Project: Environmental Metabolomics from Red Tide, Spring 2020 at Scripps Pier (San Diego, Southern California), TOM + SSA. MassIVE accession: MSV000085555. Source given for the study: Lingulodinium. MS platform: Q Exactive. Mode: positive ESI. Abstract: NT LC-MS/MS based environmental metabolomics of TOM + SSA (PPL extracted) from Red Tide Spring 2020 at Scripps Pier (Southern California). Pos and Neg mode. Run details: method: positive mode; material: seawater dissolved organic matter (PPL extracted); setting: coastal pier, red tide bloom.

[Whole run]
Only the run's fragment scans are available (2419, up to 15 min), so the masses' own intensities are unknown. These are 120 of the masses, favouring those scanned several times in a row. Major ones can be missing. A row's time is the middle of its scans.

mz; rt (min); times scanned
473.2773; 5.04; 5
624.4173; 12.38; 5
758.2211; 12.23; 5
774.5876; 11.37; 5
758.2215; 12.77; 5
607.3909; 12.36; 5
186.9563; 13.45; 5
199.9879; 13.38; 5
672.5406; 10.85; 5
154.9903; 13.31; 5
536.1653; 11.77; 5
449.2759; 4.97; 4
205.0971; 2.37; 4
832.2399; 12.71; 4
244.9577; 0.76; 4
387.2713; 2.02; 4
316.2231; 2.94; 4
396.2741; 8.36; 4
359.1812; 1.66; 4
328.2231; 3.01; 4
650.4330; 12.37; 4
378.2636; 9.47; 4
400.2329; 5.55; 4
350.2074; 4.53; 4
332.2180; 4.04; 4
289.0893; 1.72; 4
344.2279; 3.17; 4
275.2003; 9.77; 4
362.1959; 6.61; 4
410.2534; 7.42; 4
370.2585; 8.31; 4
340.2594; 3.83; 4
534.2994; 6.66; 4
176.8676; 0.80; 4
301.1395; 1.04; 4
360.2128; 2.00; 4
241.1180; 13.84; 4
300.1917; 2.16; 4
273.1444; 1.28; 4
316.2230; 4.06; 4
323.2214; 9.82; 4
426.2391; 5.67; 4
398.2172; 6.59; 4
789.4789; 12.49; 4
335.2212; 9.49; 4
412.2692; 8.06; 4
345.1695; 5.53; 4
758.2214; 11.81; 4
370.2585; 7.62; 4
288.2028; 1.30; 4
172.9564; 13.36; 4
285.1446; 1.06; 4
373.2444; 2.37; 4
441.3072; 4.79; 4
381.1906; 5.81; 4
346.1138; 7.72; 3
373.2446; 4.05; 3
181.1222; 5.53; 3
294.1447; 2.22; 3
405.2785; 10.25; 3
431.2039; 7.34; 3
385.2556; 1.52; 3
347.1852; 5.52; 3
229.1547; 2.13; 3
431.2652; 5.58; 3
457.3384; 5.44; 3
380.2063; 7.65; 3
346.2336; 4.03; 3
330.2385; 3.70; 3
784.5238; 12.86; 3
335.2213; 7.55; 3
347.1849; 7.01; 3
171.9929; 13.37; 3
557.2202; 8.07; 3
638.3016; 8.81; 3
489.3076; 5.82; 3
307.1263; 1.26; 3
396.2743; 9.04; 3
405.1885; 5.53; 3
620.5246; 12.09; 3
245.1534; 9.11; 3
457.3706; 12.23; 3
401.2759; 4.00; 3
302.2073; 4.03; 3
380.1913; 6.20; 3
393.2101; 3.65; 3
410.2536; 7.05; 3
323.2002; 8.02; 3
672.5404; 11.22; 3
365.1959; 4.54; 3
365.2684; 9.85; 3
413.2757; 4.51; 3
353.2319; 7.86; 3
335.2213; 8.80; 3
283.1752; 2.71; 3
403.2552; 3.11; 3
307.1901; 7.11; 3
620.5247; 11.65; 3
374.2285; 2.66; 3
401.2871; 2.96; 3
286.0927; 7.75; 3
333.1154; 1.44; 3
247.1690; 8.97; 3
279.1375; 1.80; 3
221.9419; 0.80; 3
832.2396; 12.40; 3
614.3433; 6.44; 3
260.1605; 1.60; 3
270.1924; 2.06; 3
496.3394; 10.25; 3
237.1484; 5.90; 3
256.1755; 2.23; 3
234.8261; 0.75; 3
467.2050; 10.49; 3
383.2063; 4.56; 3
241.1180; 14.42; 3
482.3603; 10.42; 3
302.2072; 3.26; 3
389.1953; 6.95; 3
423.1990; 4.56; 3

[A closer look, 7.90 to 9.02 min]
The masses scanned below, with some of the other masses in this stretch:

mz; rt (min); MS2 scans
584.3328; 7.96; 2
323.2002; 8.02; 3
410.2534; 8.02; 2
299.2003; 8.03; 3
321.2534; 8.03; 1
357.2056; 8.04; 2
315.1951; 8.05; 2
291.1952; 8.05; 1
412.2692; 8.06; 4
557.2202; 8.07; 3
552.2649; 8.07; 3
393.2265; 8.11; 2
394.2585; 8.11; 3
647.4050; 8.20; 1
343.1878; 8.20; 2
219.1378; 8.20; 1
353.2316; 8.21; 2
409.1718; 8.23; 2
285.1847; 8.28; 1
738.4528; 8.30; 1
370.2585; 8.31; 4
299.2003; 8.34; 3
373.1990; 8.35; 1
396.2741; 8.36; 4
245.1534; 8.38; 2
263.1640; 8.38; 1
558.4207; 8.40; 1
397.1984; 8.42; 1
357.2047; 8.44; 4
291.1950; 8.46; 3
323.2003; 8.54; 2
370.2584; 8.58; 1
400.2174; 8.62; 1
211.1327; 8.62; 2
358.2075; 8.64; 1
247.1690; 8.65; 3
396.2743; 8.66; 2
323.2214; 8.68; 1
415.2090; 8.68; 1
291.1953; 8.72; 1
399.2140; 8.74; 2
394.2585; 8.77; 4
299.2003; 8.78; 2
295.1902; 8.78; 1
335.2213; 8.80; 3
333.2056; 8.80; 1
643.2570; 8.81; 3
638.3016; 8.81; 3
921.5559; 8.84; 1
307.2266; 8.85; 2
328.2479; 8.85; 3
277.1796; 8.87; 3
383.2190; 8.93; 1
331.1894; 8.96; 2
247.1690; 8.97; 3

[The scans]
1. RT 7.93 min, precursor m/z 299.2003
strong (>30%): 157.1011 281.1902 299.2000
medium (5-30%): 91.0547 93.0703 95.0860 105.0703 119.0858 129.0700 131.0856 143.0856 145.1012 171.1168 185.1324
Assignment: Ion formula C20H27O2+; adduct and structure open.
Annotated peaks: 299.2000 C20H27O2+ precursor; 281.1902 C20H25O+ (H2O lost); 185.1324 C14H17+ (C6H10O2 lost); 171.1168 C13H15+ (C7H12O2 lost); 157.1011 C12H13+ (C8H14O2 lost); 145.1012 C11H13+ (C9H14O2 lost); 143.0856 C11H11+ (C9H16O2 lost); 131.0856 C10H11+ (C10H16O2 lost); 129.0700 C10H9+ (C10H18O2 lost); 119.0858 C9H11+ (C11H16O2 lost); 105.0703 C8H9+ (C12H18O2 lost); 95.0860 C7H11+; 93.0703 C7H9+; 91.0547 C7H7+

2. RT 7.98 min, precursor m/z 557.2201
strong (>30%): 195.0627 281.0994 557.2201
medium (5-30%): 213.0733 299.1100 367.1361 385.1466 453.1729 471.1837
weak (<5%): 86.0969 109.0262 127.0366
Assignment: Likely CC(O)CC(=O)OC(C)CC(=O)OC(C)CC(=O)OC(C)CC(=O)OC(C)CC(=O)OC(C)CC(=O)O (C24H38O13, [M+Na]+). Class: Carboxylic acids and derivatives.
Possible structures for C24H38O13 [M+Na]+ (probability): CC(O)CC(=O)OC(C)CC(=O)OC(C)CC(=O)OC(C)CC(=O)OC(C)CC(=O)OC(C)CC(=O)O 79%; other 21%
Annotated peaks: 557.2201 C24H38NaO13+ precursor; 471.1837 C20H32NaO11+ (C4H6O2 lost); 453.1729 C20H30NaO10+ (C4H8O3 lost); 385.1466 C16H26NaO9+ (C8H12O4 lost); 367.1361 C16H24NaO8+ (C8H14O5 lost); 299.1100 C12H20NaO7+; 281.0994 C12H18NaO6+; 213.0733 C8H14NaO5+; 195.0627 C8H12NaO4+

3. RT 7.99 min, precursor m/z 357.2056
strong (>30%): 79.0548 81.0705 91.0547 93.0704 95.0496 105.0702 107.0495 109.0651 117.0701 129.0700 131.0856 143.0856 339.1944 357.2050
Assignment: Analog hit: Gestoden | C#CC1(O)C=CC2C3CC=C4CC(=O)CCC4C3CCC21CC | [M+H]+ | delta +46.0055 | +CH2O2. That gives C22H28O4 ([M+H]+). The link is tentative.
Annotated peaks: 357.2050 C22H29O4+ precursor; 143.0856 C11H11+; 131.0856 C10H11+; 129.0700 C10H9+; 117.0701 C9H9+; 109.0651 C7H9O+; 107.0495 C7H7O+; 105.0702 C8H9+; 93.0704 C7H9+; 91.0547 C7H7+; 81.0705 C6H9+; 79.0548 C6H7+

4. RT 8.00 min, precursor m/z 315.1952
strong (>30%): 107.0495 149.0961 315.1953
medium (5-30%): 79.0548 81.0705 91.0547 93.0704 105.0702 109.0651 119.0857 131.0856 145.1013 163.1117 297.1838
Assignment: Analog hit: FA 20:5;O | [M+H-H2O]+ | delta +13.9793 | +O -H2. That gives C20H27O3+. The scaffold is a hypothesis.
Annotated peaks: 315.1953 C20H27O3+ precursor; 163.1117 C11H15O+ (C9H12O2 lost); 149.0961 C10H13O+ (C10H14O2 lost); 145.1013 C11H13+ (C9H14O3 lost); 131.0856 C10H11+ (C10H16O3 lost); 119.0857 C9H11+ (C11H16O3 lost); 109.0651 C7H9O+; 107.0495 C7H7O+; 105.0702 C8H9+; 93.0704 C7H9+; 91.0547 C7H7+; 81.0705 C6H9+; 79.0548 C6H7+

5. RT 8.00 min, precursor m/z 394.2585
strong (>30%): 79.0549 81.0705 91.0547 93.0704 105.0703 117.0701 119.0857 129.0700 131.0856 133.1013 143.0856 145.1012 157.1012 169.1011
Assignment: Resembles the [M+NH4]+ spectrum of Iloprost (CC#CCC(C)C(O)C=CC1C(O)CC2CC(=CCCCC(=O)O)CC21, m/z 378.2639); the precursor differs by +O. So [M+NH4]+ of C22H32O5. The link is tentative.
Annotated peaks: 169.1011 C13H13+; 157.1012 C12H13+; 145.1012 C11H13+; 143.0856 C11H11+; 133.1013 C10H13+; 131.0856 C10H11+; 129.0700 C10H9+; 119.0857 C9H11+; 117.0701 C9H9+; 105.0703 C8H9+; 93.0704 C7H9+; 91.0547 C7H7+; 81.0705 C6H9+; 79.0549 C6H7+

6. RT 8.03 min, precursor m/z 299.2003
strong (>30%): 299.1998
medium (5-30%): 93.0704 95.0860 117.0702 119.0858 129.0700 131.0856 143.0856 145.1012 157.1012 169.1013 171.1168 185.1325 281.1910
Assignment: Ion formula C20H27O2+; adduct and structure open.
Annotated peaks: 299.1998 C20H27O2+ precursor; 281.1910 C20H25O+ (H2O lost); 185.1325 C14H17+ (C6H10O2 lost); 171.1168 C13H15+ (C7H12O2 lost); 169.1013 C13H13+ (C7H14O2 lost); 157.1012 C12H13+ (C8H14O2 lost); 145.1012 C11H13+ (C9H14O2 lost); 143.0856 C11H11+ (C9H16O2 lost); 131.0856 C10H11+ (C10H16O2 lost); 129.0700 C10H9+ (C10H18O2 lost); 119.0858 C9H11+ (C11H16O2 lost); 117.0702 C9H9+ (C11H18O2 lost); 95.0860 C7H11+; 93.0704 C7H9+

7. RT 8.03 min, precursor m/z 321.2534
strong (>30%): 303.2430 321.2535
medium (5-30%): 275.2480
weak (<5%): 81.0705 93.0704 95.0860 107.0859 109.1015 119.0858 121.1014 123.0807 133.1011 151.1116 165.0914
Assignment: Ion formula C19H33N2O2+; adduct and structure open.
Annotated peaks: 321.2535 C19H33N2O2+ precursor; 303.2430 C19H31N2O+ (H2O lost); 275.2480 C18H31N2+ (CH2O2 lost); 123.0807 C8H11O+ (C11H22N2O lost)

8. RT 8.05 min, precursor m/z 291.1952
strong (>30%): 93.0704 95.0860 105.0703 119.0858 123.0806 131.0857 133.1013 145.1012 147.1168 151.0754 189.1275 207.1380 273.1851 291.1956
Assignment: Ion formula C18H27O3+; adduct and structure open.
Annotated peaks: 291.1956 C18H27O3+ precursor; 273.1851 C18H25O2+ (H2O lost); 207.1380 C13H19O2+ (C5H8O lost); 189.1275 C13H17O+ (C5H10O2 lost); 151.0754 C9H11O2+ (C9H16O lost); 147.1168 C11H15+ (C7H12O3 lost); 145.1012 C11H13+ (C7H14O3 lost); 133.1013 C10H13+ (C8H14O3 lost); 131.0857 C10H11+ (C8H16O3 lost); 123.0806 C8H11O+ (C10H16O2 lost); 119.0858 C9H11+ (C9H16O3 lost); 105.0703 C8H9+ (C10H18O3 lost); 95.0860 C7H11+ (C11H16O3 lost); 93.0704 C7H9+ (C11H18O3 lost)

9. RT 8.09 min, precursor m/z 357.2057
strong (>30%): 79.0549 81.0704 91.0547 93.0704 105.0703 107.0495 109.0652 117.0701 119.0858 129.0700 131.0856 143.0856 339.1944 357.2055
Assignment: Ion formula C22H29O4+; adduct and structure open.
Annotated peaks: 357.2055 C22H29O4+ precursor; 143.0856 C11H11+; 131.0856 C10H11+; 129.0700 C10H9+; 119.0858 C9H11+; 117.0701 C9H9+; 109.0652 C7H9O+; 107.0495 C7H7O+; 105.0703 C8H9+; 93.0704 C7H9+; 91.0547 C7H7+; 81.0704 C6H9+; 79.0549 C6H7+

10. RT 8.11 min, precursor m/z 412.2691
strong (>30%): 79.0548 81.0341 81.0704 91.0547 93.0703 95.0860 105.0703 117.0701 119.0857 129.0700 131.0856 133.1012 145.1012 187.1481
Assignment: Likely formula C22H34O6 ([M+NH4]+, ion C22H38NO6+). Class: Fatty Acyls.
Annotated peaks: 187.1481 C14H19+; 145.1012 C11H13+; 133.1012 C10H13+; 131.0856 C10H11+; 129.0700 C10H9+; 119.0857 C9H11+; 117.0701 C9H9+; 105.0703 C8H9+; 95.0860 C7H11+; 93.0703 C7H9+; 91.0547 C7H7+; 81.0704 C6H9+; 81.0341 C5H5O+; 79.0548 C6H7+

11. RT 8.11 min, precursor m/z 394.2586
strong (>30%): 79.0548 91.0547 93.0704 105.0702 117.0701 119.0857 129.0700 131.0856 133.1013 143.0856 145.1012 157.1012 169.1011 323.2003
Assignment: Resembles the [M+NH4]+ spectrum of Iloprost (CC#CCC(C)C(O)C=CC1C(O)CC2CC(=CCCCC(=O)O)CC21, m/z 378.2639); the precursor differs by +O. That gives C22H32O5 ([M+NH4]+). The formula is firmer than the structure.
Annotated peaks: 323.2003 C22H27O2+; 169.1011 C13H13+; 157.1012 C12H13+; 145.1012 C11H13+; 143.0856 C11H11+; 133.1013 C10H13+; 131.0856 C10H11+; 129.0700 C10H9+; 119.0857 C9H11+; 117.0701 C9H9+; 105.0702 C8H9+; 93.0704 C7H9+; 91.0547 C7H7+; 79.0548 C6H7+

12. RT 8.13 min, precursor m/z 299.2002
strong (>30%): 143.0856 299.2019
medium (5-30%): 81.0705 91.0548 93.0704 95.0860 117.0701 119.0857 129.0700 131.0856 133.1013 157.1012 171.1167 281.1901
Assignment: Ion formula C20H27O2+; adduct and structure open.
Annotated peaks: 299.2019 C20H27O2+ precursor; 281.1901 C20H25O+ (H2O lost); 171.1167 C13H15+ (C7H12O2 lost); 157.1012 C12H13+ (C8H14O2 lost); 143.0856 C11H11+ (C9H16O2 lost); 133.1013 C10H13+ (C10H14O2 lost); 131.0856 C10H11+ (C10H16O2 lost); 129.0700 C10H9+ (C10H18O2 lost); 119.0857 C9H11+ (C11H16O2 lost); 117.0701 C9H9+ (C11H18O2 lost); 95.0860 C7H11+; 93.0704 C7H9+; 91.0548 C7H7+; 81.0705 C6H9+

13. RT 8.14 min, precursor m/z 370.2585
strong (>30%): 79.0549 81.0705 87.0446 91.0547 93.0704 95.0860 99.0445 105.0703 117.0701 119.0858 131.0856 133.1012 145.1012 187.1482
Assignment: Level 3: related to the [M+NH4]+ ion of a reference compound, CC1CCC2(C)C(CC(O)C(O)C23CO3)C1(C)CCC1=CC(=O)OC1O, with +H2 -O (-13.9793 Da). That gives C20H32O5 ([M+NH4]+). Treat the relationship as a lead only.
Annotated peaks: 187.1482 C14H19+; 145.1012 C11H13+; 133.1012 C10H13+; 131.0856 C10H11+; 119.0858 C9H11+; 117.0701 C9H9+; 105.0703 C8H9+; 95.0860 C7H11+; 93.0704 C7H9+; 91.0547 C7H7+; 81.0705 C6H9+; 79.0549 C6H7+

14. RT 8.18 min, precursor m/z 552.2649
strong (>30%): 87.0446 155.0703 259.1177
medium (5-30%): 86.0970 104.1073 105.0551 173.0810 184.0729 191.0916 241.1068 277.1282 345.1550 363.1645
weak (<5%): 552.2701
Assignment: This mass peaks at the same time as that of scan 2, and the two masses fit one molecule, C24H38O13, as [M+Na]+ there and [M+NH4]+ here. That would make the ion C24H42NO13+.
Annotated peaks: 552.2701 C24H42NO13+ precursor; 363.1645 C16H27O9+ (C8H15NO4 lost); 345.1550 C16H25O8+; 277.1282 C12H21O7+; 259.1177 C12H19O6+; 241.1068 C12H17O5+; 191.0916 C8H15O5+; 173.0810 C8H13O4+; 155.0703 C8H11O3+; 105.0551 C4H9O3+; 87.0446 C4H7O2+

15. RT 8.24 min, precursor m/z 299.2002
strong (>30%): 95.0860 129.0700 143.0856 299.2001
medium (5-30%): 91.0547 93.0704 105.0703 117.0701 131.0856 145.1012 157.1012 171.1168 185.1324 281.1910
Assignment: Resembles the [M+H-H2O]+ spectrum of FA 20:5;O (m/z 301.2162); the precursor differs by -H2. Ion formula C20H27O2+. The scaffold is a hypothesis.
Annotated peaks: 299.2001 C20H27O2+ precursor; 281.1910 C20H25O+ (H2O lost); 185.1324 C14H17+ (C6H10O2 lost); 171.1168 C13H15+ (C7H12O2 lost); 157.1012 C12H13+ (C8H14O2 lost); 145.1012 C11H13+ (C9H14O2 lost); 143.0856 C11H11+ (C9H16O2 lost); 131.0856 C10H11+ (C10H16O2 lost); 129.0700 C10H9+ (C10H18O2 lost); 117.0701 C9H9+ (C11H18O2 lost); 105.0703 C8H9+ (C12H18O2 lost); 95.0860 C7H11+; 93.0704 C7H9+; 91.0547 C7H7+

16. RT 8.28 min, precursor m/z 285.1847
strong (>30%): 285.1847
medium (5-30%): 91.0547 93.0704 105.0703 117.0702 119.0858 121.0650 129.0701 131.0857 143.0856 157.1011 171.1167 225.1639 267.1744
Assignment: Ion formula C19H25O2+; adduct and structure open.
Annotated peaks: 285.1847 C19H25O2+ precursor; 267.1744 C19H23O+ (H2O lost); 225.1639 C17H21+ (C2H4O2 lost); 171.1167 C13H15+ (C6H10O2 lost); 157.1011 C12H13+ (C7H12O2 lost); 143.0856 C11H11+ (C8H14O2 lost); 131.0857 C10H11+ (C9H14O2 lost); 129.0701 C10H9+ (C9H16O2 lost); 121.0650 C8H9O+ (C11H16O lost); 119.0858 C9H11+ (C10H14O2 lost); 117.0702 C9H9+ (C10H16O2 lost); 105.0703 C8H9+ (C11H16O2 lost); 93.0704 C7H9+ (C12H16O2 lost); 91.0547 C7H7+ (C12H18O2 lost)

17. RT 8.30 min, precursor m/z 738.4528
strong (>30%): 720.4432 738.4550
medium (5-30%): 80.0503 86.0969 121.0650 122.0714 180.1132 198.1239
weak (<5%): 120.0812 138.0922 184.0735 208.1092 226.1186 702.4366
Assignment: Losses from the precursor: H2O to 720.4432. By mass alone: 122.0714 C6H8N3+, 121.0650 C8H9O+, 120.0812 C8H10N+, 86.0969 C5H12N+.

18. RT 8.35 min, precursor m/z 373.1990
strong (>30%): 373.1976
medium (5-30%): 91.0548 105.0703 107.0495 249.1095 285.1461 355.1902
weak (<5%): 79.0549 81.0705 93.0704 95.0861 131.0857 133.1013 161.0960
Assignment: Losses from the precursor: H2O to 355.1902. By mass alone: 133.1013 C10H13+, 131.0857 C10H11+, 107.0495 C7H7O+, 105.0703 C8H9+, 95.0861 C7H11+, 93.0704 C7H9+, 91.0548 C7H7+. Often a marker: 91.0548 (benzyl or tropylium); isomers are possible.

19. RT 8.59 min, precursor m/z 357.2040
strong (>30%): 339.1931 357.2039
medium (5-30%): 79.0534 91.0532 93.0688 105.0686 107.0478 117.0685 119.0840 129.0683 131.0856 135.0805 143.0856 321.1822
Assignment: Likely formula C20H30O4 ([M+Na]+, ion C20H30NaO4+). Another ion of the same compound would help confirm this.
Annotated peaks: 357.2039 C20H30NaO4+ precursor; 339.1931 C20H28NaO3+ (H2O lost); 143.0856 C11H11+; 135.0805 C9H11O+; 131.0856 C10H11+; 107.0478 C5H8NaO+; 79.0534 C6H7+

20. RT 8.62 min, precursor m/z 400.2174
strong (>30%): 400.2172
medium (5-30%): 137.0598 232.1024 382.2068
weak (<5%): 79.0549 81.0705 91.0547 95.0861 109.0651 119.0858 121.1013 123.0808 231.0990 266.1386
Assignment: Ion formula C22H32NaO5+; adduct and structure open. The selected precursor is its M+1 isotope peak.

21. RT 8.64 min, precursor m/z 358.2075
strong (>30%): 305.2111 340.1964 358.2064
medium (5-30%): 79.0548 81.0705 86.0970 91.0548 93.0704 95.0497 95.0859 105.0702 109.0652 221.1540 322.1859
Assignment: Losses from the precursor: 2 H2O to 322.1859. By mass alone: 109.0652 C7H9O+, 105.0702 C8H9+, 95.0859 C7H11+, 95.0497 C6H7O+, 93.0704 C7H9+, 91.0548 C7H7+, 86.0970 C5H12N+, 81.0705 C6H9+, 79.0548 C6H7+.

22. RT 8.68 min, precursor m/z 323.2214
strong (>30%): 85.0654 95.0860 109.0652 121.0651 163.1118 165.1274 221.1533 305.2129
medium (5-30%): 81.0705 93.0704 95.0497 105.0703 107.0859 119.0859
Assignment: Ion formula C19H31O4+; adduct and structure open.
Annotated peaks: 221.1533 C14H21O2+ (C5H10O2 lost); 165.1274 C11H17O+ (C8H14O3 lost); 163.1118 C11H15O+ (C8H16O3 lost); 121.0651 C8H9O+; 119.0859 C9H11+; 109.0652 C7H9O+; 107.0859 C8H11+; 105.0703 C8H9+; 95.0860 C7H11+; 95.0497 C6H7O+; 93.0704 C7H9+; 85.0654 C5H9O+; 81.0705 C6H9+

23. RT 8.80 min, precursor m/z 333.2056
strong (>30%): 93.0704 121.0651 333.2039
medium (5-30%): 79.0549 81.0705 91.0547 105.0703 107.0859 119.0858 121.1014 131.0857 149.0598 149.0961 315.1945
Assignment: C20H28O4, [M+H]+: 5-[2-(furan-3-yl)ethyl]-8a-(hydroxymethyl)-5,6-dimethyl-3,4,4a,6,7,8-hexahydronaphthalene-1-carboxylic acid or an isomer (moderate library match). CC1CCC2(CO)C(C(=O)O)=CCCC2C1(C)CCc1ccoc1. Class: Lipids and lipid-like molecules / Prenol lipids.
Annotated peaks: 333.2039 C20H29O4+ precursor; 149.0961 C10H13O+ (C10H16O3 lost); 131.0857 C10H11+; 121.1014 C9H13+; 121.0651 C8H9O+; 119.0858 C9H11+; 107.0859 C8H11+; 105.0703 C8H9+; 93.0704 C7H9+; 91.0547 C7H7+; 81.0705 C6H9+; 79.0549 C6H7+

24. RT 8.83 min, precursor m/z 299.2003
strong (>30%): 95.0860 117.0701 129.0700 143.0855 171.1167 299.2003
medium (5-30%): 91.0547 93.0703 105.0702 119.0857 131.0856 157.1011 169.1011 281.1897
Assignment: Ion formula C20H27O2+; adduct and structure open.
Annotated peaks: 299.2003 C20H27O2+ precursor; 281.1897 C20H25O+ (H2O lost); 171.1167 C13H15+ (C7H12O2 lost); 169.1011 C13H13+ (C7H14O2 lost); 157.1011 C12H13+ (C8H14O2 lost); 143.0855 C11H11+ (C9H16O2 lost); 131.0856 C10H11+ (C10H16O2 lost); 129.0700 C10H9+ (C10H18O2 lost); 119.0857 C9H11+ (C11H16O2 lost); 117.0701 C9H9+ (C11H18O2 lost); 105.0702 C8H9+ (C12H18O2 lost); 95.0860 C7H11+; 93.0703 C7H9+; 91.0547 C7H7+

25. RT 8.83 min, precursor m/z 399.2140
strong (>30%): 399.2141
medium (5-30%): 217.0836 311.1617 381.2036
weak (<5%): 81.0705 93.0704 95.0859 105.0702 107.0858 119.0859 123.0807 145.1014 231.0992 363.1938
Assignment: Likely formula C22H32O5 ([M+Na]+, ion C22H32NaO5+).
Possible structures for C22H32O5 [M+Na]+ (probability): 13-epi-13-D4t-NeuroP, CCC1C(=O)CC(O)C1C=CC(O)CC=CCC=CCC=CCCC(=O)O 17%; 14-epi-14-D4t-NeuroP, CCC=CCC=CCC(O)C=CC1C(=O)CC(O)C1CC=CCCC(=O)O 9%; CCC=CCC(O)C=CC(C(C)=O)C(C=O)CC=CCC=CCCC(=O)O 7%; 17-hydroxy-E4-neuroprostane, CCC=CCC(O)C=CC1C(O)CC(=O)C1CC=CCC=CCCC(=O)O 7%; other 60%
Annotated peaks: 399.2141 C22H32NaO5+ precursor; 381.2036 C22H30NaO4+ (H2O lost); 311.1617 C18H24NaO3+ (C4H8O2 lost); 231.0992 C12H16NaO3+ (C10H16O2 lost); 217.0836 C11H14NaO3+ (C11H18O2 lost); 119.0859 C9H11+; 107.0858 C8H11+; 105.0702 C8H9+; 95.0859 C7H11+; 93.0704 C7H9+; 81.0705 C6H9+

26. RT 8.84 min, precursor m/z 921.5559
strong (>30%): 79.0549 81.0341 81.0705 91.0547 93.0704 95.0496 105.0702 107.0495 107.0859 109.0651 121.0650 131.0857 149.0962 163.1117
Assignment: Tentative composition C50H81O15+.
Annotated peaks: 163.1117 C11H15O+; 149.0962 C10H13O+; 131.0857 C10H11+; 121.0650 C8H9O+; 109.0651 C7H9O+; 107.0859 C8H11+; 107.0495 C7H7O+; 105.0702 C8H9+; 95.0496 C6H7O+; 93.0704 C7H9+; 91.0547 C7H7+; 81.0705 C6H9+; 81.0341 C5H5O+; 79.0549 C6H7+

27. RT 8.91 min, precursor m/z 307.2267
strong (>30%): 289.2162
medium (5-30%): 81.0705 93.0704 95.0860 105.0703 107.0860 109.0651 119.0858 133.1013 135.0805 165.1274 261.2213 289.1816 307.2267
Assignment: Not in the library, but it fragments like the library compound (CC1=C(CCC(C)CC(=O)O)C2(C)CCCC(C)(C)C2C(=O)C1) offset by -14.0157 = -CH2. So [M+H]+ of C19H30O3. Reads as one CH2 fewer (demethylated form or lower homolog). Treat the relationship as a lead only.
Annotated peaks: 307.2267 C19H31O3+ precursor; 289.2162 C19H29O2+ (H2O lost); 261.2213 C18H29O+ (CH2O2 lost); 165.1274 C11H17O+ (C8H14O2 lost); 135.0805 C9H11O+ (C10H20O2 lost); 133.1013 C10H13+ (C9H18O3 lost); 119.0858 C9H11+ (C10H20O3 lost); 109.0651 C7H9O+ (C12H22O2 lost); 107.0860 C8H11+; 105.0703 C8H9+; 95.0860 C7H11+; 93.0704 C7H9+; 81.0705 C6H9+

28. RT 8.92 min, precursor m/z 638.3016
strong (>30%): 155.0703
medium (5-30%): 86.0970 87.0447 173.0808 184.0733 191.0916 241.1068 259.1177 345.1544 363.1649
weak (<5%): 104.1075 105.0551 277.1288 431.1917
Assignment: Likely CC(O)CC(=O)OC(C)CC(=O)OC(C)CC(=O)OC(C)CC(=O)OC(C)CC(=O)OC(C)CC(=O)OC(C)CC(=O)O (C28H44O15, [M+NH4]+).
Possible structures for C28H44O15 [M+NH4]+ (probability): CC(O)CC(=O)OC(C)CC(=O)OC(C)CC(=O)OC(C)CC(=O)OC(C)CC(=O)OC(C)CC(=O)OC(C)CC(=O)O 73%; other 27%
Annotated peaks: 431.1917 C20H31O10+; 363.1649 C16H27O9+; 345.1544 C16H25O8+; 277.1288 C12H21O7+; 259.1177 C12H19O6+; 241.1068 C12H17O5+; 191.0916 C8H15O5+; 173.0808 C8H13O4+; 155.0703 C8H11O3+; 87.0447 C4H7O2+

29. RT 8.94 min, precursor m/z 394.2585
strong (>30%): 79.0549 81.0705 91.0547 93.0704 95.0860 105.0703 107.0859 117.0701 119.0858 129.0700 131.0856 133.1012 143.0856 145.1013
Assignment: Likely formula C22H32O5 ([M+NH4]+, ion C22H36NO5+).
Annotated peaks: 145.1013 C11H13+; 143.0856 C11H11+; 133.1012 C10H13+; 131.0856 C10H11+; 129.0700 C10H9+; 119.0858 C9H11+; 117.0701 C9H9+; 107.0859 C8H11+; 105.0703 C8H9+; 95.0860 C7H11+; 93.0704 C7H9+; 91.0547 C7H7+; 81.0705 C6H9+; 79.0549 C6H7+

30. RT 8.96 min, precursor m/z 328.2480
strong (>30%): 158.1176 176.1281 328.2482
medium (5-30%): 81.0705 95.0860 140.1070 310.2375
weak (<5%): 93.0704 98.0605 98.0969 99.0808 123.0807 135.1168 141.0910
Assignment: [M+H]+ of C18H33NO4; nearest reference CC(C)CC1NC(=O)CCCCCCCC(C)OC(=O)CC1O, or a close isomer.
Annotated peaks: 328.2482 C18H34NO4+ precursor; 310.2375 C18H32NO3+ (H2O lost); 176.1281 C8H18NO3+ (C10H16O lost); 158.1176 C8H16NO2+ (C10H18O2 lost); 140.1070 C8H14NO+ (C10H20O3 lost); 135.1168 C10H15+ (C8H19NO4 lost); 123.0807 C8H11O+

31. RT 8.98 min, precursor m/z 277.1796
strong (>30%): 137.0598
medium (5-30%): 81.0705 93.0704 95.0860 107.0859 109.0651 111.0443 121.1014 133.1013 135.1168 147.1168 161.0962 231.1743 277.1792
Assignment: Ion formula C17H25O3+; adduct and structure open.
Annotated peaks: 277.1792 C17H25O3+ precursor; 231.1743 C16H23O+ (CH2O2 lost); 161.0962 C11H13O+ (C6H12O2 lost); 147.1168 C11H15+ (C6H10O3 lost); 137.0598 C8H9O2+ (C9H16O lost); 135.1168 C10H15+ (C7H10O3 lost); 133.1013 C10H13+ (C7H12O3 lost); 121.1014 C9H13+ (C8H12O3 lost); 111.0443 C6H7O2+ (C11H18O lost); 109.0651 C7H9O+ (C10H16O2 lost); 107.0859 C8H11+ (C9H14O3 lost); 95.0860 C7H11+ (C10H14O3 lost); 93.0704 C7H9+ (C10H16O3 lost); 81.0705 C6H9+ (C11H16O3 lost)

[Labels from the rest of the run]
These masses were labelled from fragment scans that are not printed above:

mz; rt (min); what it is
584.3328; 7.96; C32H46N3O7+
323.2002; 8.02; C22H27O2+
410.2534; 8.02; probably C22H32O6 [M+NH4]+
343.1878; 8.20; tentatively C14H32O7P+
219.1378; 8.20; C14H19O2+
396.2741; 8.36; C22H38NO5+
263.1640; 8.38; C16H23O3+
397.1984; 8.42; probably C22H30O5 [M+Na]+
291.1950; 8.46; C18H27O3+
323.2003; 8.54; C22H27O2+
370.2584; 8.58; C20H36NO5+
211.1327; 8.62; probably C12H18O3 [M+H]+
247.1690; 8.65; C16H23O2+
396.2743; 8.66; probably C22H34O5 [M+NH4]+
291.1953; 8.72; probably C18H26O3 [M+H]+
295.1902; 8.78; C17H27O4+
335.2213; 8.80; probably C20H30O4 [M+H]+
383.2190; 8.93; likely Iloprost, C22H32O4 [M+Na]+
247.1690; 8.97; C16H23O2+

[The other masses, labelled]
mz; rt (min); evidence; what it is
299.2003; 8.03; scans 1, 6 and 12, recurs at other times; C20H27O2+ (perhaps background, or a peak's tail)
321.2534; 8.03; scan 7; C19H33N2O2+
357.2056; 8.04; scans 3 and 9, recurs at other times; probably C22H28O4 [M+H]+ (perhaps background, or a peak's tail)
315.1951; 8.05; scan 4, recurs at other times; C20H27O3+ (perhaps background, or a peak's tail)
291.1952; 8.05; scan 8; C18H27O3+
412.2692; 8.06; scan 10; probably C22H34O6 [M+NH4]+
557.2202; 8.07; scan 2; likely CC(O)CC(=O)OC(C)CC(=O)OC(C)CC(=O)OC(C)CC(=O)OC(C)CC(=O)OC(C)CC(=O)O, C24H38O13 [M+Na]+, usually a lab contaminant
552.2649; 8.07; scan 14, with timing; probably [M+NH4]+ of the molecule that gives 557.2202 (C24H38O13), usually a lab contaminant
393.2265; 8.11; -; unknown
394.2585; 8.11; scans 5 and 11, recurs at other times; probably C22H32O5 [M+NH4]+ (perhaps background, or a peak's tail)
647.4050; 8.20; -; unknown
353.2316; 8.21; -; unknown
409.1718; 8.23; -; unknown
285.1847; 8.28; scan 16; C19H25O2+
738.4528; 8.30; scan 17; unknown
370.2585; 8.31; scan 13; probably C20H32O5 [M+NH4]+
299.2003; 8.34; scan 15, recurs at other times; C20H27O2+ (perhaps background, or a peak's tail)
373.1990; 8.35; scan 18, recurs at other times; unknown (perhaps background, or a peak's tail)
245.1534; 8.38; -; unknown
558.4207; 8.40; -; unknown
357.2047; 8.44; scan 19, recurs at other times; probably C20H30O4 [M+Na]+ (perhaps background, or a peak's tail)
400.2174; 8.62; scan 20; perhaps an isotope peak of C22H32NaO5+
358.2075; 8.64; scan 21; unknown
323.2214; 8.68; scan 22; C19H31O4+
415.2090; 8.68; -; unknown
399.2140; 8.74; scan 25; probably C22H32O5 [M+Na]+
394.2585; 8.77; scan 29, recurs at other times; probably C22H32O5 [M+NH4]+ (perhaps background, or a peak's tail)
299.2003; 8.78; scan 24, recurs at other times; C20H27O2+ (perhaps background, or a peak's tail)
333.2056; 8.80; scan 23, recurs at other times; tentatively 5-[2-(furan-3-yl)ethyl]-8a-(hydroxymethyl)-5,6-dimethyl-3,4,4a,6,7,8-hexahydronaphthalene-1-carboxylic acid or an isomer, C20H28O4 [M+H]+ (perhaps background, or a peak's tail)
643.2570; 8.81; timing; probably [M+Na]+ of the molecule that gives 638.3016 (C28H44O15), usually a lab contaminant
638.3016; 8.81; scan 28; likely CC(O)CC(=O)OC(C)CC(=O)OC(C)CC(=O)OC(C)CC(=O)OC(C)CC(=O)OC(C)CC(=O)OC(C)CC(=O)O, C28H44O15 [M+NH4]+, usually a lab contaminant
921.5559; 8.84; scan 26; tentatively C50H81O15+
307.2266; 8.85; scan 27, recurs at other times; probably C19H30O3 [M+H]+ (perhaps background, or a peak's tail)
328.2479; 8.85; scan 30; tentatively CC(C)CC1NC(=O)CCCCCCCC(C)OC(=O)CC1O or an isomer, C18H33NO4 [M+H]+
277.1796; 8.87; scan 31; C17H25O3+
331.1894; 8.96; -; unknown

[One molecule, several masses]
- At 8.07 min, 2 masses probably come from one molecule, likely CC(O)CC(=O)OC(C)CC(=O)OC(C)CC(=O)OC(C)CC(=O)OC(C)CC(=O)OC(C)CC(=O)O (C24H38O13), usually a lab contaminant: 557.2202 [M+Na]+ and 552.2649 [M+NH4]+.
- At 8.81 min, 2 masses probably come from one molecule, likely CC(O)CC(=O)OC(C)CC(=O)OC(C)CC(=O)OC(C)CC(=O)OC(C)CC(=O)OC(C)CC(=O)OC(C)CC(=O)O (C28H44O15), usually a lab contaminant: 638.3016 [M+NH4]+ and 643.2570 [M+Na]+.